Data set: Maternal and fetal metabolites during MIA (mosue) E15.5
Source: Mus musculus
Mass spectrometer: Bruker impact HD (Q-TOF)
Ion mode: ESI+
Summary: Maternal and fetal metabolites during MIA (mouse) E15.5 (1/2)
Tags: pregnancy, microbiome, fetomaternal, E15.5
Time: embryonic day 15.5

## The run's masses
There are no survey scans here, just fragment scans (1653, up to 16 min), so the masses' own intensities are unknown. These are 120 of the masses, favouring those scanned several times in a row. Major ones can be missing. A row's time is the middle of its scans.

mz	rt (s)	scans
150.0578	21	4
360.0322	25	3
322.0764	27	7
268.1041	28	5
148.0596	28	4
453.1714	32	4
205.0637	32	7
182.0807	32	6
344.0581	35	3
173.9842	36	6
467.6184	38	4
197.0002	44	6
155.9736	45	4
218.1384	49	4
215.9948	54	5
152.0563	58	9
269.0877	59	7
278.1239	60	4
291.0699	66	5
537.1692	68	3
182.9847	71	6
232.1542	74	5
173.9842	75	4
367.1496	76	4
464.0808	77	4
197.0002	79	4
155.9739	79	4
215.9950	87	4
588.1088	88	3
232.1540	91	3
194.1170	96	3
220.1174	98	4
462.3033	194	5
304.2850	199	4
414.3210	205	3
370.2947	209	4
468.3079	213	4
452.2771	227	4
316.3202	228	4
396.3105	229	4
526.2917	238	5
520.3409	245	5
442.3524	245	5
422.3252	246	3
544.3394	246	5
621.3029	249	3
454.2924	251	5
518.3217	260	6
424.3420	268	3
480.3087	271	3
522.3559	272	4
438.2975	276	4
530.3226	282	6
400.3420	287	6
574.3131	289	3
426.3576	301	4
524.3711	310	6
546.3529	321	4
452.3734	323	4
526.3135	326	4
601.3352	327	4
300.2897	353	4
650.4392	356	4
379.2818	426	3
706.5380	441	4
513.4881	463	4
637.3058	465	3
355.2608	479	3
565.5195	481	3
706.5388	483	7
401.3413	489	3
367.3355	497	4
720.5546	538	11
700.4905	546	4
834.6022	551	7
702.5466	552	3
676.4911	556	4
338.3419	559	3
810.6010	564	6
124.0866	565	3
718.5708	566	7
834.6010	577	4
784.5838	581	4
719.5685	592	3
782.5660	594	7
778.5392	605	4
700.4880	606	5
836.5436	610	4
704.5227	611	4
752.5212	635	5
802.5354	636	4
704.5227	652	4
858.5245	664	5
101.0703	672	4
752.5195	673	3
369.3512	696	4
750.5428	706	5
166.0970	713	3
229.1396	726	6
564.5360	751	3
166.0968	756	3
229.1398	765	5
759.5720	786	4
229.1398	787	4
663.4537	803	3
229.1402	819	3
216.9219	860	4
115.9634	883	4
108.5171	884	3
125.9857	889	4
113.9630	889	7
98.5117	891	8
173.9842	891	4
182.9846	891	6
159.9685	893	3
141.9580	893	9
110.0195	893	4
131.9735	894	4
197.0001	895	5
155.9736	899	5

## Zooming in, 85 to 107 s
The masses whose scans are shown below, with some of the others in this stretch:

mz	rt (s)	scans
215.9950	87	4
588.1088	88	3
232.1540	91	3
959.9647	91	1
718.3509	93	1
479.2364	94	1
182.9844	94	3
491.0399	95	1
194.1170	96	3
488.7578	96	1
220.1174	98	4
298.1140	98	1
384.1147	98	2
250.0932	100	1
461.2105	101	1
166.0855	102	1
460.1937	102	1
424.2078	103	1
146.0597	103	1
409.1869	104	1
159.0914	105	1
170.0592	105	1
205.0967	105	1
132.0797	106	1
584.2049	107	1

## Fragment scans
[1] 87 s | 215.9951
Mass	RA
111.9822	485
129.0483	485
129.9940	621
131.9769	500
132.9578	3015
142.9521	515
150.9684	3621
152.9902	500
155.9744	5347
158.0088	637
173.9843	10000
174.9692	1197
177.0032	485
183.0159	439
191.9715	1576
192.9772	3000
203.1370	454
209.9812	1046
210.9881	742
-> Reads as inorganic or metal-containing ion.

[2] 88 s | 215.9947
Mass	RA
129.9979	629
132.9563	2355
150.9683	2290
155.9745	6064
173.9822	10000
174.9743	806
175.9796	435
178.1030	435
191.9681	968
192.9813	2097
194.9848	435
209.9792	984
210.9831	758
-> Reads as inorganic or metal-containing ion.

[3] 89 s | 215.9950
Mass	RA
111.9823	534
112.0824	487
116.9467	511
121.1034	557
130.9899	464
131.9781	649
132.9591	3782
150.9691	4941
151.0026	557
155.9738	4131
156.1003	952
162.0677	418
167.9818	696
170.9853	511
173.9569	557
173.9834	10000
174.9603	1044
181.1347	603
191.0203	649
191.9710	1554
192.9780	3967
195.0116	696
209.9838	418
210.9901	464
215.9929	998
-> Reads as inorganic or metal-containing ion.

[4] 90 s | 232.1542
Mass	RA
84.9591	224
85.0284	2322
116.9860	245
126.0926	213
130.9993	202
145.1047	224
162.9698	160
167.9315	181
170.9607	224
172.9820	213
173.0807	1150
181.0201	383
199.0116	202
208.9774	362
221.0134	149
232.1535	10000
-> The ion is C11H22NO4+.
Peaks:
85.0284 C4H5O2+
173.0807 C8H13O4+ (C3H9N lost)
232.1535 C11H22NO4+ precursor

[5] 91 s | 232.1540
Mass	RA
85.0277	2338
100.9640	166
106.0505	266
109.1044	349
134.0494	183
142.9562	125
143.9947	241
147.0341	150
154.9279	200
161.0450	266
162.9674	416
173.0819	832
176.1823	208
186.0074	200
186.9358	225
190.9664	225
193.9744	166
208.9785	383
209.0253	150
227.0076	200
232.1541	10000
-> The ion is C11H22NO4+.

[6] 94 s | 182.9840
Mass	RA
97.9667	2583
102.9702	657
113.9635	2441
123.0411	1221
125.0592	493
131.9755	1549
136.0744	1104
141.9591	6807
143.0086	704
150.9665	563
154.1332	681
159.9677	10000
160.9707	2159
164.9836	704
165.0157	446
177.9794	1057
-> Reads as inorganic or metal-containing ion.

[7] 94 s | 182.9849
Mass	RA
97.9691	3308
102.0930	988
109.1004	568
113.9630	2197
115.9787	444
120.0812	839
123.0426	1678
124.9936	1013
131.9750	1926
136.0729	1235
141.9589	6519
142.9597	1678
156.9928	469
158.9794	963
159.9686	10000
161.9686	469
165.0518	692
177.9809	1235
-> Reads as inorganic or metal-containing ion.

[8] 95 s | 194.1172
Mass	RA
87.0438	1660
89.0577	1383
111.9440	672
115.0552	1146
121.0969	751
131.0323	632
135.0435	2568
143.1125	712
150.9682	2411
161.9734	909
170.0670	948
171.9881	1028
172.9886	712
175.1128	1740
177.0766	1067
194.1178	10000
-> Tentative composition C11H16NO2+.

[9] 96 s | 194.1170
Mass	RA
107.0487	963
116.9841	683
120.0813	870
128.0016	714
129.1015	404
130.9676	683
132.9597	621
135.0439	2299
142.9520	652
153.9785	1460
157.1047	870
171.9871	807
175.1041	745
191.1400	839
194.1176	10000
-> Likely formula C11H15NO2 ([M+H]+, ion C11H16NO2+).

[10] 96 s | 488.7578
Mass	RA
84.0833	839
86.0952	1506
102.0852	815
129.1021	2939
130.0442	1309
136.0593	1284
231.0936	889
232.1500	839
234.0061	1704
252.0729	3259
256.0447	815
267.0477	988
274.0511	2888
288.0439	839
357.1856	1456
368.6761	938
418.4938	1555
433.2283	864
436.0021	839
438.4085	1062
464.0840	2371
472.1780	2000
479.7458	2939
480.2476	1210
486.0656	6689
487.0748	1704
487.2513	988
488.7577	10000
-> Small ions: 129.1021 C6H13N2O+.

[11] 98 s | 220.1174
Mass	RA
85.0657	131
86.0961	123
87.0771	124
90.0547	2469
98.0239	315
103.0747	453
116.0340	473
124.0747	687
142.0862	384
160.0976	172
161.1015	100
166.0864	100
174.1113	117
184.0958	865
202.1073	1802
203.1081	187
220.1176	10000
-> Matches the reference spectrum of pantothenic acid. Formula C9H17NO5, ion [M+H]+, structure CC(C)(CO)C(O)C(=O)NCCC(=O)O. Class: Organooxygen compounds.
Peaks:
86.0961 C5H12N+
90.0547 C3H8NO2+
98.0239 C4H4NO2+
103.0747 C5H11O2+ (piece *C(O)C(C)(C)CO)
116.0340 C4H6NO3+ (piece *C(=O)NCCC(=O)O)
124.0747 C7H10NO+
142.0862 C7H12NO2+ (C2H6O3 lost)
166.0864 C9H12NO2+ (3 H2O lost)
174.1113 C8H16NO3+ (CH2O2 lost)
184.0958 C9H14NO3+ (2 H2O lost)
202.1073 C9H16NO4+ (H2O lost)
220.1176 C9H18NO5+ precursor

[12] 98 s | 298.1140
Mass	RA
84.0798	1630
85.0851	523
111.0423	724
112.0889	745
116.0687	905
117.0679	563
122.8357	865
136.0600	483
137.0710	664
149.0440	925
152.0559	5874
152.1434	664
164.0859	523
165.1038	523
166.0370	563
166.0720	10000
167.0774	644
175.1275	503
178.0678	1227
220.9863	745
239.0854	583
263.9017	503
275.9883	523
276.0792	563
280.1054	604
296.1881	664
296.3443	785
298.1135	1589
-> The ion is C11H16N5O5+. Likely class: Purine nucleosides.
Peaks:
84.0798 C5H10N+
136.0600 C4H10NO4+
137.0710 C7H9N2O+
149.0440 C5H9O5+
152.0559 C5H6N5O+
166.0720 C6H8N5O+
298.1135 C11H16N5O5+ precursor

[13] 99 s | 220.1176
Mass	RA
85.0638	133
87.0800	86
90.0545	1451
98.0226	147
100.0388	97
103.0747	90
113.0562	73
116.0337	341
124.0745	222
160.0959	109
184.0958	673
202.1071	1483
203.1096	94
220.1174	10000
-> Putatively pantothenic acid (C9H17NO5, [M+H]+): CC(C)(CO)C(O)C(=O)NCCC(=O)O. Belongs to Organic oxygen compounds > Organooxygen compounds.
Peaks:
85.0638 C5H9O+
87.0800 C5H11O+
90.0545 C3H8NO2+
98.0226 C4H4NO2+
100.0388 C4H6NO2+
103.0747 C5H11O2+ (piece *C(O)C(C)(C)CO)
116.0337 C4H6NO3+ (piece *C(=O)NCCC(=O)O)
124.0745 C7H10NO+
160.0959 C7H14NO3+ (piece *CNC(=O)C(O)C(C)(C)CO)
184.0958 C9H14NO3+ (2 H2O lost)
202.1071 C9H16NO4+ (H2O lost)
220.1174 C9H18NO5+ precursor

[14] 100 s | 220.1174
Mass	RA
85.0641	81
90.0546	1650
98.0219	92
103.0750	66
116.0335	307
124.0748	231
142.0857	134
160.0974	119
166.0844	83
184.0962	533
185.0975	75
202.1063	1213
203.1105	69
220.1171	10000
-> [M+H]+ of pantothenic acid (C9H17NO5); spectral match. CC(C)(CO)C(O)C(=O)NCCC(=O)O. (Organooxygen compounds).
Peaks:
85.0641 C5H9O+
90.0546 C3H8NO2+
103.0750 C5H11O2+ (piece *C(O)C(C)(C)CO)
116.0335 C4H6NO3+ (piece *C(=O)NCCC(=O)O)
124.0748 C7H10NO+
142.0857 C7H12NO2+ (C2H6O3 lost)
184.0962 C9H14NO3+ (2 H2O lost)
202.1063 C9H16NO4+ (H2O lost)
220.1171 C9H18NO5+ precursor

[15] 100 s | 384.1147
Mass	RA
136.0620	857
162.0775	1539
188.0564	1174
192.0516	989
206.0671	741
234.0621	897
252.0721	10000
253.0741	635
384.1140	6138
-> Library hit: S-N6-succinyladenosine; C14H17N5O8; [M+H]+; O=C(O)CC(Nc1ncnc2c1ncn2C1OC(CO)C(O)C1O)C(=O)O. Class: Purine nucleosides.
Peaks:
136.0620 C5H6N5+ protonated adenine
162.0775 C7H8N5+
188.0564 C8H6N5O+
192.0516 C7H6N5O2+
206.0671 C8H8N5O2+
234.0621 C9H8N5O3+
252.0721 C9H10N5O4+ (piece *n1cnc2c(NC(CC(=O)O)C(=O)O)ncnc21)
384.1140 C14H18N5O8+ precursor

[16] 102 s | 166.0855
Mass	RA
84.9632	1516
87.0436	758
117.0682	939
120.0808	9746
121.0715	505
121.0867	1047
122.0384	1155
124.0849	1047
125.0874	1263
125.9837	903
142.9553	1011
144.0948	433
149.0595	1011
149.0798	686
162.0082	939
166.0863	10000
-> Likely formula C9H11NO2 ([M+H]+, ion C9H12NO2+).
Peaks:
87.0436 C4H7O2+ (C5H5N lost)
120.0808 C8H10N+ (CH2O2 lost)
149.0595 C9H9O2+ (NH3 lost)
166.0863 C9H12NO2+ precursor
Ranked candidates for C9H11NO2 [M+H]+:
Phenylalanine, NC(Cc1ccccc1)C(=O)O: 13%
not listed: 87%

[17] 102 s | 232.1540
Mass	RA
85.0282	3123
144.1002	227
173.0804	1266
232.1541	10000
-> CAR 4:0, C11H21NO4, [M+H]+ (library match). (acylcarnitine).
Peaks:
85.0282 C4H5O2+
173.0804 C8H13O4+ (C3H9N lost)
232.1541 C11H22NO4+ precursor

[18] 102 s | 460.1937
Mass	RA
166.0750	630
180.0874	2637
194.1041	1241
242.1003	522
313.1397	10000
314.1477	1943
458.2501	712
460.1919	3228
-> 5-methyltetrahydrofolic acid, CN1c2c(nc(N)[nH]c2=O)NCC1CNc1ccc(C(=O)NC(CCC(=O)O)C(=O)O)cc1; C20H25N7O6, [M+H]+. No standard was run. Likely class: Pteridines and derivatives.
Peaks:
180.0874 C7H10N5O+ (piece *C1CNc2nc(N)[nH]c(=O)c2N1C)
194.1041 C10H14N2O2+•
314.1477 C17H20N3O3+
460.1919 C20H26N7O6+ precursor
Ranked candidates for C20H25N7O6 [M+H]+:
5-methyltetrahydrofolic acid, CN1c2c(nc(N)[nH]c2=O)NCC1CNc1ccc(C(=O)NC(CCC(=O)O)C(=O)O)cc1: 92%
not listed: 8%

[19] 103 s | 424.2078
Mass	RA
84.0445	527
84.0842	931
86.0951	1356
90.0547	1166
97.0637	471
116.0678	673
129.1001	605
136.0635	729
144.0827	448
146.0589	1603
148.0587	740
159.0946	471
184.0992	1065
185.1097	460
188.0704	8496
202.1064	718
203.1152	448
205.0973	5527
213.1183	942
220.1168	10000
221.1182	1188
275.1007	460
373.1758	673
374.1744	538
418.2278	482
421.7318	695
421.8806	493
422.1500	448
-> Small ions: 90.0547 C3H8NO2+, 84.0445 C4H6NO+.

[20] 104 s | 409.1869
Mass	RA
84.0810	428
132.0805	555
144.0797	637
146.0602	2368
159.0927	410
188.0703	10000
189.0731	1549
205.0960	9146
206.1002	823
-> The ion is C22H25N4O4+. Likely class: Indoles and derivatives.
Peaks:
84.0810 C5H10N+
132.0805 C9H10N+
144.0797 C10H10N+
146.0602 C9H8NO+
188.0703 C11H10NO2+
205.0960 C11H13N2O2+

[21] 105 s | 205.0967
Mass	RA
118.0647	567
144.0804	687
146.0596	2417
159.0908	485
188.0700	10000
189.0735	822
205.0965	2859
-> Neutral formula C11H12N2O2 ([M+H]+); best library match Tryptophan, SMILES C(N)(Cc1c[nH]c2ccccc12)C(=O)O. Could also be O=C(O)CNCc1c[nH]c2ccccc12. Belongs to Indoles and derivatives.
Peaks:
118.0647 C8H8N+ (C3H5NO2 lost)
144.0804 C10H10N+ (CH3NO2 lost)
146.0596 C9H8NO+ (C2H5NO lost)
159.0908 C10H11N2+ (CH2O2 lost)
188.0700 C11H10NO2+ (NH3 lost)
205.0965 C11H13N2O2+ precursor

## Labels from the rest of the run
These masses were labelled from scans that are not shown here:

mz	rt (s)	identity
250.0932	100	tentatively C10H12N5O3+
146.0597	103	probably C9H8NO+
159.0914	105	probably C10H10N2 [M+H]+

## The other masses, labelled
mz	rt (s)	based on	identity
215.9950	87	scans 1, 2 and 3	probably an inorganic or metal-containing ion
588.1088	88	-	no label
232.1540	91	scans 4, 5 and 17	putatively CAR 4:0, C11H21NO4 [M+H]+
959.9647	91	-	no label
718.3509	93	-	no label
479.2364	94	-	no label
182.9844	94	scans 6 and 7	probably an inorganic or metal-containing ion
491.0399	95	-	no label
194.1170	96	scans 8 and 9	probably C11H15NO2 [M+H]+
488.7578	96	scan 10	no label
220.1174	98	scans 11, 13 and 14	putatively pantothenic acid, C9H17NO5 [M+H]+
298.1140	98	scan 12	C11H16N5O5+
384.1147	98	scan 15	putatively S-N6-succinyladenosine, C14H17N5O8 [M+H]+
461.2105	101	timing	probably [2M+Na]+ of the molecule that gives 220.1174 (putatively pantothenic acid)
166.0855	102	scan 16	probably C9H11NO2 [M+H]+
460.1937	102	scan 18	5-methyltetrahydrofolic acid, C20H25N7O6 [M+H]+
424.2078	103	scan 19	no label
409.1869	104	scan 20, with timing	probably [2M+H]+ of the molecule that gives 205.0967 (putatively Tryptophan or an isomer)
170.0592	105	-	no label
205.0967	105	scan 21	putatively Tryptophan or an isomer, C11H12N2O2 [M+H]+
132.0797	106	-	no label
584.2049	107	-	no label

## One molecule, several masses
- At 98 s, 2 masses probably come from one molecule, putatively pantothenic acid (C9H17NO5): 220.1174 [M+H]+ and 461.2105 [2M+Na]+.
- At 105 s, 2 masses probably come from one molecule, putatively Tryptophan or an isomer (C11H12N2O2): 205.0967 [M+H]+ and 409.1869 [2M+H]+.